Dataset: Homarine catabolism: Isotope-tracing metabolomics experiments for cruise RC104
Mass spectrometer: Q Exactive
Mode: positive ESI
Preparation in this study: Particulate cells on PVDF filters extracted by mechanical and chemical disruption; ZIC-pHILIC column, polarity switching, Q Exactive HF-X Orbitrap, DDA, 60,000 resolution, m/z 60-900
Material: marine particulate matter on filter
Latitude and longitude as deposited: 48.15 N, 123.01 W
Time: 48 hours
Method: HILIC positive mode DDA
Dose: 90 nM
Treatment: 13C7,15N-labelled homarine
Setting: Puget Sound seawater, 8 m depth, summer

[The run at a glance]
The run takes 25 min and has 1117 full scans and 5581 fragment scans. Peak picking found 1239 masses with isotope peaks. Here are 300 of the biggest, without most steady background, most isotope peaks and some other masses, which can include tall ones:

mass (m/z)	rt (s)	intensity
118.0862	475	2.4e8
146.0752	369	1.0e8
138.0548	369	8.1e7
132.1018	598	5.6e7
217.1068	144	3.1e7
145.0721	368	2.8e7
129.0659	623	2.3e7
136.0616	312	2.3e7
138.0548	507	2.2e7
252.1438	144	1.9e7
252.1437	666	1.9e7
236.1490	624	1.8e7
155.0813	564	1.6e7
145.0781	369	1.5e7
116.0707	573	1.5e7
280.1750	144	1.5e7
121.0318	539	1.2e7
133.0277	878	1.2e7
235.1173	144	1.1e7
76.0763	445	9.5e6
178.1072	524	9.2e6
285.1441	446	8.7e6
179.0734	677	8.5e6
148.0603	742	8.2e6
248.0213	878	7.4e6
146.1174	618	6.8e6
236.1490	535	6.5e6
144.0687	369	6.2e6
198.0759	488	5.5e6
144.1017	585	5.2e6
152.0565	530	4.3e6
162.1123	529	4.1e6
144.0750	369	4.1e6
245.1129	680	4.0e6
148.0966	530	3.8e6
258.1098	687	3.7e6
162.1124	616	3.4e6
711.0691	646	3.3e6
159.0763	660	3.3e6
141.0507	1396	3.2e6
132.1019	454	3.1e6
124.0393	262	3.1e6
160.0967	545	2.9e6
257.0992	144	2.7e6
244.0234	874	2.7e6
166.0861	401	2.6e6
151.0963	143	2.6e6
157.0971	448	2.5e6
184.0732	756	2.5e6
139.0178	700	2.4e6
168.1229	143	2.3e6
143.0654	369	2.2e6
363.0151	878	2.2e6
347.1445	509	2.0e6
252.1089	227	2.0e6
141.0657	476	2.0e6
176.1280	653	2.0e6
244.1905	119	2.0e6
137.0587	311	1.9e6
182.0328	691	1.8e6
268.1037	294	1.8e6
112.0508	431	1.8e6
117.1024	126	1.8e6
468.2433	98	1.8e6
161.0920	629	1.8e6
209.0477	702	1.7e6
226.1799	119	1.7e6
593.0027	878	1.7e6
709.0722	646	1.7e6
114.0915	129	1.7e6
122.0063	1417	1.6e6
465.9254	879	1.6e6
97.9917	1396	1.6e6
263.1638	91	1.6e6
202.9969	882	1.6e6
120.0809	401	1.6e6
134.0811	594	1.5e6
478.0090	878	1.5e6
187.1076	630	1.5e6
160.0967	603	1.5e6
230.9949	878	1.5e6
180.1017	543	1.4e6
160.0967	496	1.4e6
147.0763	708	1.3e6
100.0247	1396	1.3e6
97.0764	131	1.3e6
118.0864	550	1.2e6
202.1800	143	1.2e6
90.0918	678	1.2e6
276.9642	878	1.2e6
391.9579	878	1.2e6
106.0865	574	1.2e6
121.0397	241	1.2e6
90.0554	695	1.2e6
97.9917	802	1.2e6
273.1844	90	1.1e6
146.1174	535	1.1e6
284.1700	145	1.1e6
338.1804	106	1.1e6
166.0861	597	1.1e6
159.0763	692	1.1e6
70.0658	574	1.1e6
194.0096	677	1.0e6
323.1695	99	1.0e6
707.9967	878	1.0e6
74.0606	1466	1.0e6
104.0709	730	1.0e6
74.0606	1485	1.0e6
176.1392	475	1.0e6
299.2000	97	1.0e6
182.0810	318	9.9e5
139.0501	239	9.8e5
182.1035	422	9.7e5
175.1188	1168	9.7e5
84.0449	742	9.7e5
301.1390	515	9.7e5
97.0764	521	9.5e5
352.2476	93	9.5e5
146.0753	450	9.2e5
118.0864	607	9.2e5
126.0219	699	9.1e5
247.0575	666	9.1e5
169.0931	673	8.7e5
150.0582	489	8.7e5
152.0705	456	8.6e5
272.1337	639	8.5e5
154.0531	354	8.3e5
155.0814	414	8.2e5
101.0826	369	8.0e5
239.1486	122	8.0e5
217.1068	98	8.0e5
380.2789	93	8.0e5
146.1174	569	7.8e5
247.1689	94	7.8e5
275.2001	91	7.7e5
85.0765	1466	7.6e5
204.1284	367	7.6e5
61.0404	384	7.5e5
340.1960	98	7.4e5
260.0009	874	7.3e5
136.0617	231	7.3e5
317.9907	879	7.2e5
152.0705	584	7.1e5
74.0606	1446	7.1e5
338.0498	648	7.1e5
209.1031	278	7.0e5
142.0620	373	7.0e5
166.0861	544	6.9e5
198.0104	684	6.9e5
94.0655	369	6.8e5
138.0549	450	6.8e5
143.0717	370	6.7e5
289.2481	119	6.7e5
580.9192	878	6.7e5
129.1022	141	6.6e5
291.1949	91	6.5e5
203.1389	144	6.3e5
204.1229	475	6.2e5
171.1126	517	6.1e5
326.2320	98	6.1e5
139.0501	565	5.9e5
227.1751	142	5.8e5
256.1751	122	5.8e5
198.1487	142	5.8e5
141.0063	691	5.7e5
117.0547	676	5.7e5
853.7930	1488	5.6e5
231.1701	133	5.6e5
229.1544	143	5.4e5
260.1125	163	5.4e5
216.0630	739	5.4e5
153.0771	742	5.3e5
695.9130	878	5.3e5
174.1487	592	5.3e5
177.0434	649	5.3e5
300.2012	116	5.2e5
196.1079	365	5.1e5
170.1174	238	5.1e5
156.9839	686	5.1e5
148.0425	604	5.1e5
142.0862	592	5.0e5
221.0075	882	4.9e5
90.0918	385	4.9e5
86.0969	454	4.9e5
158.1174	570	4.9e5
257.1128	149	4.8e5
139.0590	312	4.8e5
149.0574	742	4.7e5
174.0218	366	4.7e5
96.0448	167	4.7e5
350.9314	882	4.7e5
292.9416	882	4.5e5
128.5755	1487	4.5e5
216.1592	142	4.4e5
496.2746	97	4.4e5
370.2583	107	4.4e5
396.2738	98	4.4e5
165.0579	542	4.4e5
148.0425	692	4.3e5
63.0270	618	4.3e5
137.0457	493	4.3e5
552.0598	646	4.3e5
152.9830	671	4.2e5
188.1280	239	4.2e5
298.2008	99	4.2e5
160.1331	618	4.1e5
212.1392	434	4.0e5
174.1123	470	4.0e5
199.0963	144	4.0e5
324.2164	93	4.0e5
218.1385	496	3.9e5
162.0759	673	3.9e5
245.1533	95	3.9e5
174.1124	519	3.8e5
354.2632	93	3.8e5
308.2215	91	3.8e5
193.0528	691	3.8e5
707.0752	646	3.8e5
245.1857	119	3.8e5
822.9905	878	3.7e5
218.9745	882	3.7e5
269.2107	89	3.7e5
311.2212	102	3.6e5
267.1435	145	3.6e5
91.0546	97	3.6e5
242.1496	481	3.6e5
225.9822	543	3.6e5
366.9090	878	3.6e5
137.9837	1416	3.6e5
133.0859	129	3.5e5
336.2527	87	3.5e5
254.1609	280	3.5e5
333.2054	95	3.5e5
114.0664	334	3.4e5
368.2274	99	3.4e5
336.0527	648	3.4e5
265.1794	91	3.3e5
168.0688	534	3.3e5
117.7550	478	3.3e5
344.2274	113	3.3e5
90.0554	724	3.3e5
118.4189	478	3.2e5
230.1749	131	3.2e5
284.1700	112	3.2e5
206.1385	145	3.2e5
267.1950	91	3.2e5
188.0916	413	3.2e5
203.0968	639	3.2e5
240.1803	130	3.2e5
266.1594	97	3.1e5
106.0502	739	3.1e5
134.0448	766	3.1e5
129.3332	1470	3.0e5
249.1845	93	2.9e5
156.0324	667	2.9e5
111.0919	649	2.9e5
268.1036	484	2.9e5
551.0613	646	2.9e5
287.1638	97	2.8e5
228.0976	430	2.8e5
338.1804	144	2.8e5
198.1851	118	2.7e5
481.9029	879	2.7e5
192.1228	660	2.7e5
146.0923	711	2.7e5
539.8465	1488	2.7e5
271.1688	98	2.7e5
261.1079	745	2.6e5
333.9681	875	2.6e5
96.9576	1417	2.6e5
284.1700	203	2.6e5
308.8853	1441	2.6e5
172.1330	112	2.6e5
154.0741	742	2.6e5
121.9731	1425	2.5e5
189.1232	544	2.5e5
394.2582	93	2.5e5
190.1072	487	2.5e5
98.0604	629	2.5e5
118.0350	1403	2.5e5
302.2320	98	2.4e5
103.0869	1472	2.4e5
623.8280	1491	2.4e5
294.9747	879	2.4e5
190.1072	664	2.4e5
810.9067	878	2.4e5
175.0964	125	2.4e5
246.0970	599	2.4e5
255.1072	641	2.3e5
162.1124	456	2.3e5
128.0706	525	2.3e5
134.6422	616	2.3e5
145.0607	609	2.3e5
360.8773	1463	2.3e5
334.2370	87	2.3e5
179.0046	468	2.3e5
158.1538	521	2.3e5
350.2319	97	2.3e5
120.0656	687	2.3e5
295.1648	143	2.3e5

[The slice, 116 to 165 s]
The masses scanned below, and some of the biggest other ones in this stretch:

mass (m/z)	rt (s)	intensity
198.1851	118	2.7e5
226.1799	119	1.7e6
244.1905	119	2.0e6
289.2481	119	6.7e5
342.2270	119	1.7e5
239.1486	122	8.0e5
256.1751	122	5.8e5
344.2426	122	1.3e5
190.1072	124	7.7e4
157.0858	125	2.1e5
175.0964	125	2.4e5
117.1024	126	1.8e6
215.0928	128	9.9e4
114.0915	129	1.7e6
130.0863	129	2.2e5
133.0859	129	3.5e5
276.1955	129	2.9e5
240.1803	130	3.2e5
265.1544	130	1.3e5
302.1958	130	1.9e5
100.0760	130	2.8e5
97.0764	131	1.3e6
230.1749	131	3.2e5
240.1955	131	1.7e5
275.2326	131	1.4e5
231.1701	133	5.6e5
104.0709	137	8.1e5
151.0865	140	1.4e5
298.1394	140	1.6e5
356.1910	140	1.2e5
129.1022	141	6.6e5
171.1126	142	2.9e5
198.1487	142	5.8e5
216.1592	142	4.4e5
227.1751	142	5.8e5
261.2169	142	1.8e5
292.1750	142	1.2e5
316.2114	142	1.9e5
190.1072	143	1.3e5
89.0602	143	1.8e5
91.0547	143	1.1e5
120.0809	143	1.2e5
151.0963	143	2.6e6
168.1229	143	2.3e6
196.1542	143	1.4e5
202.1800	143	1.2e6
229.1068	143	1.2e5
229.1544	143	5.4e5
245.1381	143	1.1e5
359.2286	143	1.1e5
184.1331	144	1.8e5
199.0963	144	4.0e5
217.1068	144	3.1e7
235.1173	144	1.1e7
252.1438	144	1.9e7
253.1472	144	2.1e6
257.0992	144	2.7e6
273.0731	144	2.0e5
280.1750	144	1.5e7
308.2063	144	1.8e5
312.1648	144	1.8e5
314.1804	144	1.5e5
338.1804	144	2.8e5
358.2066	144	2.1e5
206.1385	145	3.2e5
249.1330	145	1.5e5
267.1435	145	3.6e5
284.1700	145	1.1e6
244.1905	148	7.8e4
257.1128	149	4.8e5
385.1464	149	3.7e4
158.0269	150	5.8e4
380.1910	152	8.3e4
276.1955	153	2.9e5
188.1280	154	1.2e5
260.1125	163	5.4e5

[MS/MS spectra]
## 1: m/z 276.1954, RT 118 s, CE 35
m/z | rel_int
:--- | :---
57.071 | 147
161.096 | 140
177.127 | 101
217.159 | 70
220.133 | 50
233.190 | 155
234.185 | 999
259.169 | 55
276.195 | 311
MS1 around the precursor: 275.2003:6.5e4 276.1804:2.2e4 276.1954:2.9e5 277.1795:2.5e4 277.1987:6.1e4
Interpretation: Composition C17H26NO2+; not identified further. (p = 0.93).
Peak formulas, by exact mass: 276.195 precursor; 259.169 C17H23O2+ (loss of NH3); 234.185 C15H24NO+ (loss of C2H2O); 233.190 C16H25O+ (loss of HNCO); 220.133 C13H18NO2+ (loss of C4H8); 217.159 C15H21O+ (loss of C2H5NO); 177.127 C12H17O+ (loss of C5H9NO); 161.096 C11H13O+; 57.071 C4H9+

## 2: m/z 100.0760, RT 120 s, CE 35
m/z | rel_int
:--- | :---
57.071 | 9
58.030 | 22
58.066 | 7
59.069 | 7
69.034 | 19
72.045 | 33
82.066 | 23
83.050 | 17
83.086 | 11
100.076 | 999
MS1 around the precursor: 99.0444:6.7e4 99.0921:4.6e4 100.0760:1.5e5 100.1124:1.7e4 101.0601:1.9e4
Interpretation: C5H10NO+; most likely C5H9NO as [M+H]+. No structure assigned. (p = 0.86).
Chance of each structure for C5H9NO [M+H]+: Butyl isocyanate, CCCCN=C=O, p=16%; 4-ethylazetidin-2-one, CCC1CC(=O)N1, p=7%; none of these, p=77%
Peak formulas, by exact mass: 100.076 precursor; 83.050 C5H7O+ (loss of NH3); 82.066 C5H8N+ (loss of H2O); 72.045 C3H6NO+ (loss of C2H4); 69.034 C4H5O+ (loss of CH5N); 58.066 C3H8N+ (loss of C2H2O); 58.030 C2H4NO+ (loss of C3H6); 57.071 C4H9+ (loss of HNCO)

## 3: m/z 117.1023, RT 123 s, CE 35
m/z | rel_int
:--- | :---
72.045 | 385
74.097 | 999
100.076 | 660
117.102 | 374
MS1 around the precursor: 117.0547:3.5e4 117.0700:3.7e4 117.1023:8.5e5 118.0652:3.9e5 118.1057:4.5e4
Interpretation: [M+H]+ of C5H12N2O, probably 1,1-diethylurea, CCN(CC)C(N)=O. (p = 0.75). Class: Organic carbonic acids and derivatives.
Chance of each structure for C5H12N2O [M+H]+: 1,1-diethylurea, CCN(CC)C(N)=O, p=75%; none of these, p=25%
Peak formulas, by exact mass: 117.102 precursor; 100.076 C5H10NO+ (loss of NH3); 74.097 C4H12N+ (loss of HNCO); 72.045 C3H6NO+ (loss of C2H7N)

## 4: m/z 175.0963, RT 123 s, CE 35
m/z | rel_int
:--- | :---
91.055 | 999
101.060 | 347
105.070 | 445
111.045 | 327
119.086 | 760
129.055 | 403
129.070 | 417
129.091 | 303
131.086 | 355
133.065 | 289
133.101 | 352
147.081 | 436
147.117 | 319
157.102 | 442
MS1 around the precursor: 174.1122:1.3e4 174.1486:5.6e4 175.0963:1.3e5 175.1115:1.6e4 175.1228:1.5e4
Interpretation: Composition C8H15O4+; not identified further.

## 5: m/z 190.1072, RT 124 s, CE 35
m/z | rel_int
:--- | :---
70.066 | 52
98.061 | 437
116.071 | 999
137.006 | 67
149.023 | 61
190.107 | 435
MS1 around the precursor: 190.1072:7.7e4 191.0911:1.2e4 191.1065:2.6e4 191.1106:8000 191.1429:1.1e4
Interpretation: Composition C8H16NO4+; not identified further. (p = 1.00). Class: Carboxylic acids and derivatives.
Peak formulas, by exact mass: 190.107 precursor; 116.071 C5H10NO2+ (loss of C3H6O2); 98.061 C5H8NO+ (loss of C3H8O3); 70.066 C4H8N+

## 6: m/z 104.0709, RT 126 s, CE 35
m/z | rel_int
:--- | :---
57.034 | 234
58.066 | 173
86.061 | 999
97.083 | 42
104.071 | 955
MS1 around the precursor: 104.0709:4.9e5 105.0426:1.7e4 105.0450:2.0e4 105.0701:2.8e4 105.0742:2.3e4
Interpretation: [M+H]+ of C4H9NO2, probably 3-aminoisobutanoic acid, CC(CN)C(=O)O. (p = 0.80).
Chance of each structure for C4H9NO2 [M+H]+: 3-aminoisobutanoic acid, CC(CN)C(=O)O, p=80%; none of these, p=20%
Peak formulas, by exact mass: 104.071 precursor; 86.061 C4H8NO+ (loss of H2O); 58.066 C3H8N+ (loss of CH2O2); 57.034 C3H5O+ (loss of CH5NO)

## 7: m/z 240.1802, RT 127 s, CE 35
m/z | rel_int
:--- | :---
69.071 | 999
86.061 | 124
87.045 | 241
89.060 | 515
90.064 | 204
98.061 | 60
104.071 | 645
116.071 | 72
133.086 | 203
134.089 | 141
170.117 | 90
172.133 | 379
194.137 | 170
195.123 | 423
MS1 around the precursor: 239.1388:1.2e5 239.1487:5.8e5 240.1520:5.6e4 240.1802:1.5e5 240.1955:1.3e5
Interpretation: Composition C10H26NO5+; not identified further. (p = 0.96) Class: Organooxygen compounds. A better scan would help confirm this. The spectrum may be mixed.
Peak formulas, by exact mass: 195.123 C8H19O5+ (loss of C2H7N); 172.133 C9H18NO2+; 170.117 C9H16NO2+; 89.060 C4H9O2+; 87.045 C4H7O2+; 69.071 C5H9+

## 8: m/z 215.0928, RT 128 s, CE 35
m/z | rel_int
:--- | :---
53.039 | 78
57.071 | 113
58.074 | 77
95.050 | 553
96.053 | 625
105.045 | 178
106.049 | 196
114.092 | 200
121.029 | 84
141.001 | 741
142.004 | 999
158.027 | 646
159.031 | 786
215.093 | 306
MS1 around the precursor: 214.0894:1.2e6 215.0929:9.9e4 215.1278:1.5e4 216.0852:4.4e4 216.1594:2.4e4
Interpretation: Neutral losses: C4H8 to 159.031. Low-mass fragments fit 105.045 C6H5N2+, 95.050 C6H7O+.

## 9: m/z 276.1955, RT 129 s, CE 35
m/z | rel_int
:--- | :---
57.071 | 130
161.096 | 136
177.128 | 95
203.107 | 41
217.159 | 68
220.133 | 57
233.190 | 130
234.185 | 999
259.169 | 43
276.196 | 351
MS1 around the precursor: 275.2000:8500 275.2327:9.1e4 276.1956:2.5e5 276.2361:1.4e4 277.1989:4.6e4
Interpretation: Composition C17H26NO2+; not identified further. (p = 0.93).
Chance of each structure for C17H25NO2 [M+H]+: CC(C)(C)c1cc(C2CC(=O)N2)cc(C(C)(C)C)c1O (in silico), p=10%; 3-(3,5-ditert-butyl-2-hydroxyphenyl)prop-2-enamide, CC(C)(C)c1cc(C=CC(N)=O)c(O)c(C(C)(C)C)c1, p=3%; none of these, p=87%
Peak formulas, by exact mass: 276.196 precursor; 259.169 C17H23O2+ (loss of NH3); 234.185 C15H24NO+ (loss of C2H2O); 233.190 C16H25O+ (loss of HNCO); 220.133 C13H18NO2+ (loss of C4H8); 217.159 C15H21O+ (loss of C2H5NO); 203.107 C13H15O2+ (loss of C4H11N); 177.128 C12H17O+ (loss of C5H9NO); 161.096 C11H13O+; 57.071 C4H9+

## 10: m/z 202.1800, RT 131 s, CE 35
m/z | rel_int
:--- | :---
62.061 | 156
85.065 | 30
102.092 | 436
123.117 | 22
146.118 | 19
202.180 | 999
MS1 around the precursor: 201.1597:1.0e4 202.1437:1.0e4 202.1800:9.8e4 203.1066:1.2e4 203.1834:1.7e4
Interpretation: [M+H]+ of 4-Hydroxy-1-(2-hydroxyethyl)-2,2,6,6-tetramethylpiperidine (C11H23NO2); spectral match. C1C(O)CC(C)(C)N(CCO)C1(C)C.
Peak formulas, by exact mass: 202.180 precursor; 146.118 C7H16NO2+ (loss of C4H8); 123.117 C9H15+; 102.092 C5H12NO+; 85.065 C5H9O+; 62.061 C2H8NO+

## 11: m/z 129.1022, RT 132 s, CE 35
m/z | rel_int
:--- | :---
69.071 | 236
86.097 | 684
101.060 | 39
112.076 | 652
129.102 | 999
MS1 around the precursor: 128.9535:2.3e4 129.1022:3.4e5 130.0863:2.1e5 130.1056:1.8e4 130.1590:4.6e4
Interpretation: Composition C6H13N2O+; not identified further. (p = 1.00).
Chance of each structure for C6H12N2O [M+H]+: piperidine-1-carboxamide, NC(=O)N1CCCCC1, p=12%; none of these, p=88%
Peak formulas, by exact mass: 129.102 precursor; 112.076 C6H10NO+ (loss of NH3); 86.097 C5H12N+ (loss of HNCO); 69.071 C5H9+ (loss of CH4N2O)

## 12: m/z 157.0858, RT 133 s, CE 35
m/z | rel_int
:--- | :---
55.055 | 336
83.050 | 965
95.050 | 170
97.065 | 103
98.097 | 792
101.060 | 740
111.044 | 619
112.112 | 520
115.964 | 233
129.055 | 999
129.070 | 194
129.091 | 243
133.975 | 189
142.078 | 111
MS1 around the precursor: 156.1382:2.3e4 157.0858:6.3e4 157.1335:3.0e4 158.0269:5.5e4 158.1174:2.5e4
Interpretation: Composition C8H13O3+; not identified further. (p = 0.98).
Peak formulas, by exact mass: 129.091 C7H13O2+ (loss of CO); 129.055 C6H9O3+ (loss of C2H4); 111.044 C6H7O2+ (loss of C2H6O); 101.060 C5H9O2+ (loss of C3H4O); 97.065 C6H9O+ (loss of C2H4O2); 95.050 C6H7O+ (loss of C2H6O2); 83.050 C5H7O+ (loss of C3H6O2); 55.055 C4H7+

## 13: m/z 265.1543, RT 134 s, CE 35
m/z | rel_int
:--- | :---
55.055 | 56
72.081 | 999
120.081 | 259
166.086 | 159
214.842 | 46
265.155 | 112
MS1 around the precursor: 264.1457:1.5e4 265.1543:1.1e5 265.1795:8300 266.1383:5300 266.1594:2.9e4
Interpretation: Likely Valylphenylalanine, CC(C)C(N)C(=O)NC(Cc1ccccc1)C(=O)O or a close isomer (C14H20N2O3, [M+H]+). (p = 0.76). Class: Carboxylic acids and derivatives.
Peak formulas, by exact mass: 265.155 precursor; 166.086 C9H12NO2+ (loss of C5H9NO); 120.081 C8H10N+; 72.081 C4H10N+; 55.055 C4H7+

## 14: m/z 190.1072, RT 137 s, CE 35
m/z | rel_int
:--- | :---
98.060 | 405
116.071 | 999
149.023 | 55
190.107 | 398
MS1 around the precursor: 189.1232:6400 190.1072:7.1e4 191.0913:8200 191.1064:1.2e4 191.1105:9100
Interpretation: Composition C8H16NO4+; not identified further. (p = 1.00). Class: Carboxylic acids and derivatives.
Peak formulas, by exact mass: 190.107 precursor; 116.071 C5H10NO2+ (loss of C3H6O2); 98.060 C5H8NO+ (loss of C3H8O3)

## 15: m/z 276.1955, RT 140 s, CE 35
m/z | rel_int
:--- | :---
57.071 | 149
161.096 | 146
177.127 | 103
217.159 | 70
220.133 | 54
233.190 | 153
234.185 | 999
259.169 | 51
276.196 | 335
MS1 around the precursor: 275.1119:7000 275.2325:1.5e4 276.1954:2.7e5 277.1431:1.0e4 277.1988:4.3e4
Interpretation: Composition C17H26NO2+; not identified further. (p = 0.93).
Peak formulas, by exact mass: 276.196 precursor; 259.169 C17H23O2+ (loss of NH3); 234.185 C15H24NO+ (loss of C2H2O); 233.190 C16H25O+ (loss of HNCO); 220.133 C13H18NO2+ (loss of C4H8); 217.159 C15H21O+ (loss of C2H5NO); 177.127 C12H17O+ (loss of C5H9NO); 161.096 C11H13O+; 57.071 C4H9+

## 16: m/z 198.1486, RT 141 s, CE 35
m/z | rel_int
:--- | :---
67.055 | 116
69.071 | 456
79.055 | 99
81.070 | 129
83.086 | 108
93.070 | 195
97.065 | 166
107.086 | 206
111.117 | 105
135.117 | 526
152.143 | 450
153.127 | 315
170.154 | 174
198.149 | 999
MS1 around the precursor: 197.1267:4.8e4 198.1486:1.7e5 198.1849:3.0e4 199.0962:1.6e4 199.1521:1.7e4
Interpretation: Composition C11H20NO2+; not identified further. (p = 1.00).
Chance of each structure for C11H19NO2 [M+H]+: azacyclododecane-2,12-dione, O=C1CCCCCCCCCC(=O)N1, p=11%; none of these, p=89%
Peak formulas, by exact mass: 198.149 precursor; 170.154 C10H20NO+ (loss of CO); 153.127 C10H17O+ (loss of CH3NO); 152.143 C10H18N+ (loss of CH2O2); 135.117 C10H15+ (loss of CH5NO2); 111.117 C8H15+ (loss of C3H5NO2); 107.086 C8H11+ (loss of C3H9NO2); 97.065 C6H9O+; 93.070 C7H9+; 83.086 C6H11+; 81.070 C6H9+; 79.055 C6H7+; 69.071 C5H9+; 67.055 C5H7+

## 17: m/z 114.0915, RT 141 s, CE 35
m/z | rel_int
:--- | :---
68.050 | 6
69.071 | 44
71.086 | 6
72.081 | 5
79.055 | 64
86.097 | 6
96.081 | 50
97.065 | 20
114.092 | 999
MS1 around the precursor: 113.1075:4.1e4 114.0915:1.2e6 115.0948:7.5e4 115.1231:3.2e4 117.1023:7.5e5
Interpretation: [M+H]+, C6H11NO, C1CCCC(=O)NC1, Caprolactam [level 2]. Class: Lactams.
Peak formulas, by exact mass: 114.092 precursor; 97.065 C6H9O+ (loss of NH3); 96.081 C6H10N+ (loss of H2O); 86.097 C5H12N+ (loss of CO); 79.055 C6H7+ (loss of H2O + NH3); 72.081 C4H10N+ (loss of C2H2O); 71.086 C5H11+ (loss of HNCO); 69.071 C5H9+ (loss of CH3NO); 68.050 C4H6N+ (loss of C2H6O)

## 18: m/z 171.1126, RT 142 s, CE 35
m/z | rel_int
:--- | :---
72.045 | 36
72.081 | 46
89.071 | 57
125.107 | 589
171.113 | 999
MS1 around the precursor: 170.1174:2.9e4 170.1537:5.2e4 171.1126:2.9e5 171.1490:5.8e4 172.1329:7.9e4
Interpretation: Composition C8H15N2O2+; not identified further. (p = 1.00). Class: Carboxylic acids and derivatives.
Peak formulas, by exact mass: 171.113 precursor; 125.107 C7H13N2+ (loss of CH2O2); 89.071 C3H9N2O+ (loss of C5H6O); 72.081 C4H10N+ (loss of C4H5NO2); 72.045 C3H6NO+ (loss of C5H9NO)

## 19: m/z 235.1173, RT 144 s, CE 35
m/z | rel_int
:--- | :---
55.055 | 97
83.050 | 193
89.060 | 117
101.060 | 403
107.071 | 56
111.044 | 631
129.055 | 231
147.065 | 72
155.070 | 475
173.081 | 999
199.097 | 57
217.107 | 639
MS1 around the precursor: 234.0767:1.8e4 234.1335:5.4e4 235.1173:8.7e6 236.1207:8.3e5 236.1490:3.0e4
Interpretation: Tentatively 6-[2-(2-hydroxyethoxy)ethoxy]-6-oxohexanoic acid, O=C(O)CCCCC(=O)OCCOCCO (C10H18O6, [M+H]+). (p = 0.53). Class: Hydroxy acids and derivatives.
Chance of each structure for C10H18O6 [M+H]+: 6-[2-(2-hydroxyethoxy)ethoxy]-6-oxohexanoic acid, O=C(O)CCCCC(=O)OCCOCCO, p=53%; bis(2-hydroxyethyl) hexanedioate, O=C(CCCCC(=O)OCCO)OCCO, p=18%; none of these, p=29%
Peak formulas, by exact mass: 217.107 C10H17O5+ (loss of H2O); 199.097 C10H15O4+ (loss of 2 H2O); 173.081 C8H13O4+ (loss of C2H6O2); 155.070 C8H11O3+; 147.065 C6H11O4+ (loss of C4H8O2); 129.055 C6H9O3+; 111.044 C6H7O2+; 107.071 C4H11O3+; 101.060 C5H9O2+; 89.060 C4H9O2+; 83.050 C5H7O+; 55.055 C4H7+

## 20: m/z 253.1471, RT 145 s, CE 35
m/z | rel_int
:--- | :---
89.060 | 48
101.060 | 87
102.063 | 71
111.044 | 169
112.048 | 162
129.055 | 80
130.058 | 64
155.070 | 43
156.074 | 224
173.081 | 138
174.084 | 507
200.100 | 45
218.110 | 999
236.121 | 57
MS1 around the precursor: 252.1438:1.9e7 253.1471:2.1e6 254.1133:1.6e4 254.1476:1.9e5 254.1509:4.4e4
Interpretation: Composition C10H22NO6+; not identified further. What was isolated is the M+1 isotope of that ion.

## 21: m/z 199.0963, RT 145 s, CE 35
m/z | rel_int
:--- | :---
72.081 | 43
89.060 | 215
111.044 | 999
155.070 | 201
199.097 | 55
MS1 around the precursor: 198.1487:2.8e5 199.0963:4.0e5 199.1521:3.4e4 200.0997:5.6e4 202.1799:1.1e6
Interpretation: Appears at about the same time as scan 19, and the two masses fit one molecule, C10H18O6, as [M+H]+ there and [M+H-2H2O]+ here. The ion is then C10H15O4+.
Peak formulas, by exact mass: 199.097 precursor; 155.070 C8H11O3+ (loss of C2H4O); 111.044 C6H7O2+ (loss of C4H8O2); 89.060 C4H9O2+

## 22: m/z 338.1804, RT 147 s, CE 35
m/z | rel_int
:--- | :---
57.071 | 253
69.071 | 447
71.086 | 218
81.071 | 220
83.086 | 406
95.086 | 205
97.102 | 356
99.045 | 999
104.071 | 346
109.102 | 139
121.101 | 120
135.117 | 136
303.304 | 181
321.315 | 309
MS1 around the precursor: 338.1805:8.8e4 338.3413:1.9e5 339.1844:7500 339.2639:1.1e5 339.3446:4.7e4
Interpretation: Composition C14H28NO8+; not identified further. (p = 0.98).
Peak formulas, by exact mass: 135.117 C10H15+; 121.101 C9H13+; 109.102 C8H13+; 99.045 C5H7O2+; 97.102 C7H13+; 95.086 C7H11+; 83.086 C6H11+; 81.071 C6H9+; 71.086 C5H11+; 69.071 C5H9+; 57.071 C4H9+

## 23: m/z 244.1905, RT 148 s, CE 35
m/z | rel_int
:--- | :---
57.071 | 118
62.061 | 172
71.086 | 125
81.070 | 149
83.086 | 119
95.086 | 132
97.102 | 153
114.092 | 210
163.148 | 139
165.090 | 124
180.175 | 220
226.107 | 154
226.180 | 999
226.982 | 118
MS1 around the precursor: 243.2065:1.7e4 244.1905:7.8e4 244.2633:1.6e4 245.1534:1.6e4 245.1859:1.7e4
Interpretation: Composition C13H26NO3+; not identified further. (p = 0.94).
Peak formulas, by exact mass: 226.180 C13H24NO2+ (loss of H2O); 180.175 C12H22N+ (loss of CH2O2 + H2O); 163.148 C12H19+; 114.092 C6H12NO+; 97.102 C7H13+; 95.086 C7H11+; 83.086 C6H11+; 81.070 C6H9+; 71.086 C5H11+; 62.061 C2H8NO+; 57.071 C4H9+

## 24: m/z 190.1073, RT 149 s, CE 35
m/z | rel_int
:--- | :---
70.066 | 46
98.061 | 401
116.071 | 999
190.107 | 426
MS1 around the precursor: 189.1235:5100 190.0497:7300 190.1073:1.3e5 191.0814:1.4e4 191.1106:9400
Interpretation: Composition C8H16NO4+; not identified further. (p = 1.00). Class: Carboxylic acids and derivatives.
Peak formulas, by exact mass: 190.107 precursor; 116.071 C5H10NO2+ (loss of C3H6O2); 98.061 C5H8NO+ (loss of C3H8O3); 70.066 C4H8N+

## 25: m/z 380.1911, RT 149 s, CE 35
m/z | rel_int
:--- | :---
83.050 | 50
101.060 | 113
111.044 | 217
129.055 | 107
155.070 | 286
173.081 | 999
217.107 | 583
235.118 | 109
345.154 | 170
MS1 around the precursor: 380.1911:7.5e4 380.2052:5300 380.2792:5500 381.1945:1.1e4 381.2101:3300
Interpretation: [M+NH4]+ of C16H26O9; a weak lead is O=C(O)CCCCC(=O)OCCOCCOC(=O)CCCCC(=O)O or something close to it. (p = 0.53). Class: Carboxylic acids and derivatives.
Chance of each structure for C16H26O9 [M+NH4]+: O=C(O)CCCCC(=O)OCCOCCOC(=O)CCCCC(=O)O, p=46%; none of these, p=54%
Peak formulas, by exact mass: 235.118 C10H19O6+; 217.107 C10H17O5+; 173.081 C8H13O4+; 155.070 C8H11O3+; 129.055 C6H9O3+; 111.044 C6H7O2+; 101.060 C5H9O2+; 83.050 C5H7O+

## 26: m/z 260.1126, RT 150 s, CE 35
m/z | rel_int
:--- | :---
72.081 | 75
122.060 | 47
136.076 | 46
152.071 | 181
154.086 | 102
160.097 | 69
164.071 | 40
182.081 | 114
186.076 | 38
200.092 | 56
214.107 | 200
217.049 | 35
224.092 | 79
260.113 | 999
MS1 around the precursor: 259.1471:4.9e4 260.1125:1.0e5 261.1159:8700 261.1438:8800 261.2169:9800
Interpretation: C11H18NO6+; most likely C11H17NO6 as [M+H]+. No structure assigned. (p = 0.96). Class: Carboxylic acids and derivatives.
Peak formulas, by exact mass: 260.113 precursor; 224.092 C11H14NO4+ (loss of 2 H2O); 214.107 C10H16NO4+ (loss of CH2O2); 200.092 C9H14NO4+ (loss of C2H4O2); 186.076 C8H12NO4+ (loss of C3H6O2); 182.081 C9H12NO3+ (loss of C2H6O3); 164.071 C9H10NO2+; 160.097 C7H14NO3+; 154.086 C8H12NO2+; 152.071 C8H10NO2+; 136.076 C8H10NO+; 122.060 C7H8NO+; 72.081 C4H10N+

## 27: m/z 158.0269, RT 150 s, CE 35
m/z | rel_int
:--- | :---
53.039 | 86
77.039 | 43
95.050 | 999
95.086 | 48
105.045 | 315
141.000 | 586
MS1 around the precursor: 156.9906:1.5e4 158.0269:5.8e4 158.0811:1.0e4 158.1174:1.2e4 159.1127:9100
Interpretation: Composition C6H8NO2S+; not identified further. (p = 1.00). Class: Benzene and substituted derivatives.
Peak formulas, by exact mass: 141.000 C6H5O2S+ (loss of NH3); 95.050 C6H7O+ (loss of HNOS); 77.039 C6H5+ (loss of H3NO2S); 53.039 C4H5+

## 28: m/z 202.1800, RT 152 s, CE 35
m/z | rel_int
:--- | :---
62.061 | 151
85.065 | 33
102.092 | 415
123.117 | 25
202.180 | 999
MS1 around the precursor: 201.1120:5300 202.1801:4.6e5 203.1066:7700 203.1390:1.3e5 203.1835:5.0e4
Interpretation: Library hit: 4-Hydroxy-1-(2-hydroxyethyl)-2,2,6,6-tetramethylpiperidine; C11H23NO2; [M+H]+; CC1(C)CC(O)CC(C)(C)N1CCO.
Peak formulas, by exact mass: 202.180 precursor; 123.117 C9H15+; 102.092 C5H12NO+; 85.065 C5H9O+; 62.061 C2H8NO+

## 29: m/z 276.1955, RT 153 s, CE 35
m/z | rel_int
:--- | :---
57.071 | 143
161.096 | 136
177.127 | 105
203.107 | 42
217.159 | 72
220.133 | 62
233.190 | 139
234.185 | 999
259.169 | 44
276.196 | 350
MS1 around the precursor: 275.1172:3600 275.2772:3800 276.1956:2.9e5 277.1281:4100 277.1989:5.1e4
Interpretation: Composition C17H26NO2+; not identified further. (p = 0.93).
Chance of each structure for C17H25NO2 [M+H]+: CC(C)(C)c1cc(C2CC(=O)N2)cc(C(C)(C)C)c1O (in silico), p=10%; 3-(3,5-ditert-butyl-2-hydroxyphenyl)prop-2-enamide, CC(C)(C)c1cc(C=CC(N)=O)c(O)c(C(C)(C)C)c1, p=3%; none of these, p=87%
Peak formulas, by exact mass: 276.196 precursor; 259.169 C17H23O2+ (loss of NH3); 234.185 C15H24NO+ (loss of C2H2O); 233.190 C16H25O+ (loss of HNCO); 220.133 C13H18NO2+ (loss of C4H8); 217.159 C15H21O+ (loss of C2H5NO); 203.107 C13H15O2+ (loss of C4H11N); 177.127 C12H17O+ (loss of C5H9NO); 161.096 C11H13O+; 57.071 C4H9+

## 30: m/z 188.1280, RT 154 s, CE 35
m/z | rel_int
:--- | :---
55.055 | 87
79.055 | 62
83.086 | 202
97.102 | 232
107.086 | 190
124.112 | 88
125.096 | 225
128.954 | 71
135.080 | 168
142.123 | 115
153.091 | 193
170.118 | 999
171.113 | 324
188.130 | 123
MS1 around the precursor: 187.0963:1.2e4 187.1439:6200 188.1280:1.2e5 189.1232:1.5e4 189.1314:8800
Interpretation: Tentatively 9-amino-9-oxononanoic acid, NC(=O)CCCCCCCC(=O)O (C9H17NO3, [M+H]+). (p = 0.50). Class: Fatty Acyls.
Chance of each structure for C9H17NO3 [M+H]+: 9-amino-9-oxononanoic acid, NC(=O)CCCCCCCC(=O)O, p=50%; 8-amino-7-oxononanoic acid, CC(N)C(=O)CCCCCC(=O)O, p=7%; 8-amino-2-methyl-8-oxooctanoic acid, CC(CCCCCC(N)=O)C(=O)O, p=5%; none of these, p=38%
Peak formulas, by exact mass: 188.130 precursor; 170.118 C9H16NO2+ (loss of H2O); 153.091 C9H13O2+ (loss of H2O + NH3); 142.123 C8H16NO+ (loss of CH2O2); 135.080 C9H11O+ (loss of 2 H2O + NH3); 125.096 C8H13O+ (loss of CH5NO2); 124.112 C8H14N+ (loss of CH2O2 + H2O); 107.086 C8H11+; 97.102 C7H13+ (loss of C2H5NO3); 83.086 C6H11+; 79.055 C6H7+; 55.055 C4H7+

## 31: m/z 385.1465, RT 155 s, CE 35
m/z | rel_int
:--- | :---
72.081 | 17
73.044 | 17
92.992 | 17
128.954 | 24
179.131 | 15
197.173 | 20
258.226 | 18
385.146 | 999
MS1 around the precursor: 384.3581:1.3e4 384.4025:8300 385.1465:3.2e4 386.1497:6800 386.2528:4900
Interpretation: Appears at about the same time as scan 25, and together they fit one molecule, C16H26O9, as [M+NH4]+ there and [M+Na]+ here. The ion is then C16H26NaO9+.

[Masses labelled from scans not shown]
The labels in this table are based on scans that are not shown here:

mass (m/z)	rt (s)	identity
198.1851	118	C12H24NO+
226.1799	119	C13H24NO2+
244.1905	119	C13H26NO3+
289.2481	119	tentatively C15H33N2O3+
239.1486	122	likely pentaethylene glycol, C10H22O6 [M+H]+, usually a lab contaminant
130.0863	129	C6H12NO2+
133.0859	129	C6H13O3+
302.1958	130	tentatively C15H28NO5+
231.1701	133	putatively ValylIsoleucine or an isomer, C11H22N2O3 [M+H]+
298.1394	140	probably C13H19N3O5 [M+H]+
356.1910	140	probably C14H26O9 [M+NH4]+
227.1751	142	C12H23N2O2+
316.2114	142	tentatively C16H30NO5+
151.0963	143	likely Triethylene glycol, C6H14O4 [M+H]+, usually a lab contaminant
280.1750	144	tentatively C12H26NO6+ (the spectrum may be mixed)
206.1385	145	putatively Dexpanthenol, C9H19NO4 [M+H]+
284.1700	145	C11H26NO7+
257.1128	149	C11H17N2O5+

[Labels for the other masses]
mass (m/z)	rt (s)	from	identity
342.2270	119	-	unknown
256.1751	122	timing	probably [M+NH4]+ of the molecule that gives 239.1486 (likely pentaethylene glycol), usually a lab contaminant
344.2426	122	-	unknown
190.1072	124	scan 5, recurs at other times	C8H16NO4+ (perhaps background, or a peak's tail)
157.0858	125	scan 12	C8H13O3+
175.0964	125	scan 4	probably C8H15O4+
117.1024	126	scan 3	likely 1,1-diethylurea, C5H12N2O [M+H]+, usually a lab contaminant
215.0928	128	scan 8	unknown
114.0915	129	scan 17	putatively Caprolactam, C6H11NO [M+H]+, usually a lab contaminant
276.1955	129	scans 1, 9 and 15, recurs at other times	C17H26NO2+ (perhaps background, or a peak's tail)
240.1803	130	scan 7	probably C10H26NO5+ (the spectrum may be mixed)
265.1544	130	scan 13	likely Valylphenylalanine or an isomer, C14H20N2O3 [M+H]+
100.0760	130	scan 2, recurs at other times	probably C5H9NO [M+H]+ (perhaps background, or a peak's tail)
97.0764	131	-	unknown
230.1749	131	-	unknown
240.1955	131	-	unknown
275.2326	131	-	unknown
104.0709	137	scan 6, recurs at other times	likely 3-aminoisobutanoic acid, C4H9NO2 [M+H]+ (perhaps background, or a peak's tail)
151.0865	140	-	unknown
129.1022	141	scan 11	C6H13N2O+
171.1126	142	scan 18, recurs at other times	C8H15N2O2+ (perhaps background, or a peak's tail)
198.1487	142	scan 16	C11H20NO2+
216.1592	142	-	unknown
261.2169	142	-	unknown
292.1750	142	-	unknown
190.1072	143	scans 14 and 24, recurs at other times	C8H16NO4+ (perhaps background, or a peak's tail)
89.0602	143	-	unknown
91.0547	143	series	probably an ethoxylated polymer, in a series with steps of C2H4O
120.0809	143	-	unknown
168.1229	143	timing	probably [M+NH4]+ of the molecule that gives 151.0963 (likely Triethylene glycol), usually a lab contaminant
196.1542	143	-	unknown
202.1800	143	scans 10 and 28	putatively 4-Hydroxy-1-(2-hydroxyethyl)-2,2,6,6-tetramethylpiperidine, C11H23NO2 [M+H]+, usually a lab contaminant
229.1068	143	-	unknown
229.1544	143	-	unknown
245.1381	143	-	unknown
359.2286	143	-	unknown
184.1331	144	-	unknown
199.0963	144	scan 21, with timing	probably [M+H-2H2O]+ of the molecule that gives 235.1173 (C10H18O6), usually a lab contaminant
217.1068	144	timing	probably [M+H-H2O]+ of the molecule that gives 235.1173 (C10H18O6), usually a lab contaminant
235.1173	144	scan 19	tentatively 6-[2-(2-hydroxyethoxy)ethoxy]-6-oxohexanoic acid, C10H18O6 [M+H]+, usually a lab contaminant
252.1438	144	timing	probably [M+NH4]+ of the molecule that gives 235.1173 (C10H18O6), usually a lab contaminant
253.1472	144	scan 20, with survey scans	probably an isotope peak of 252.1438
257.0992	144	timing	probably [M+Na]+ of the molecule that gives 235.1173 (C10H18O6), usually a lab contaminant
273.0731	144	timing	probably [M+K]+ of the molecule that gives 235.1173 (C10H18O6), usually a lab contaminant
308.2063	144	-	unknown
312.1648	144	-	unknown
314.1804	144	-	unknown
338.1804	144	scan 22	C14H28NO8+
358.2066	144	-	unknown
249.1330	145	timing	probably [M+H-H2O]+ of the molecule that gives 284.1700 (C11H22O7)
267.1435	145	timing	probably [M+H]+ of the molecule that gives 284.1700 (C11H22O7)
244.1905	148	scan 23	C13H26NO3+
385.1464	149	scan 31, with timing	probably [M+Na]+ of the molecule that gives 380.1910 (tentatively O=C(O)CCCCC(=O)OCCOCCOC(=O)CCCCC(=O)O or an isomer), usually a lab contaminant
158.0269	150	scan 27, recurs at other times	C6H8NO2S+ (perhaps background, or a peak's tail)
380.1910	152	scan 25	tentatively O=C(O)CCCCC(=O)OCCOCCOC(=O)CCCCC(=O)O or an isomer, C16H26O9 [M+NH4]+, usually a lab contaminant
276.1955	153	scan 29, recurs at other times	C17H26NO2+ (perhaps background, or a peak's tail)
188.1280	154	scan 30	tentatively 9-amino-9-oxononanoic acid, C9H17NO3 [M+H]+
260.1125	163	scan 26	probably C11H17NO6 [M+H]+

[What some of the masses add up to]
- At 122 s, 2 masses probably come from one molecule, likely pentaethylene glycol (C10H22O6), usually a lab contaminant: 239.1486 [M+H]+ and 256.1751 [M+NH4]+.
- At 143 s, 2 masses probably come from one molecule, likely Triethylene glycol (C6H14O4), usually a lab contaminant: 151.0963 [M+H]+ and 168.1229 [M+NH4]+.
- At 144 s, 6 masses probably come from one molecule, tentatively 6-[2-(2-hydroxyethoxy)ethoxy]-6-oxohexanoic acid (C10H18O6), usually a lab contaminant: 235.1173 [M+H]+, 257.0992 [M+Na]+, 252.1438 [M+NH4]+, 273.0731 [M+K]+, 217.1068 [M+H-H2O]+ and 199.0963 [M+H-2H2O]+.
- At 145 s, 3 masses probably come from one molecule, C11H22O7: 284.1700 [M+NH4]+, 267.1435 [M+H]+ and 249.1330 [M+H-H2O]+.
- At 152 s, 2 masses probably come from one molecule, tentatively O=C(O)CCCCC(=O)OCCOCCOC(=O)CCCCC(=O)O or an isomer (C16H26O9), usually a lab contaminant: 380.1910 [M+NH4]+ and 385.1464 [M+Na]+.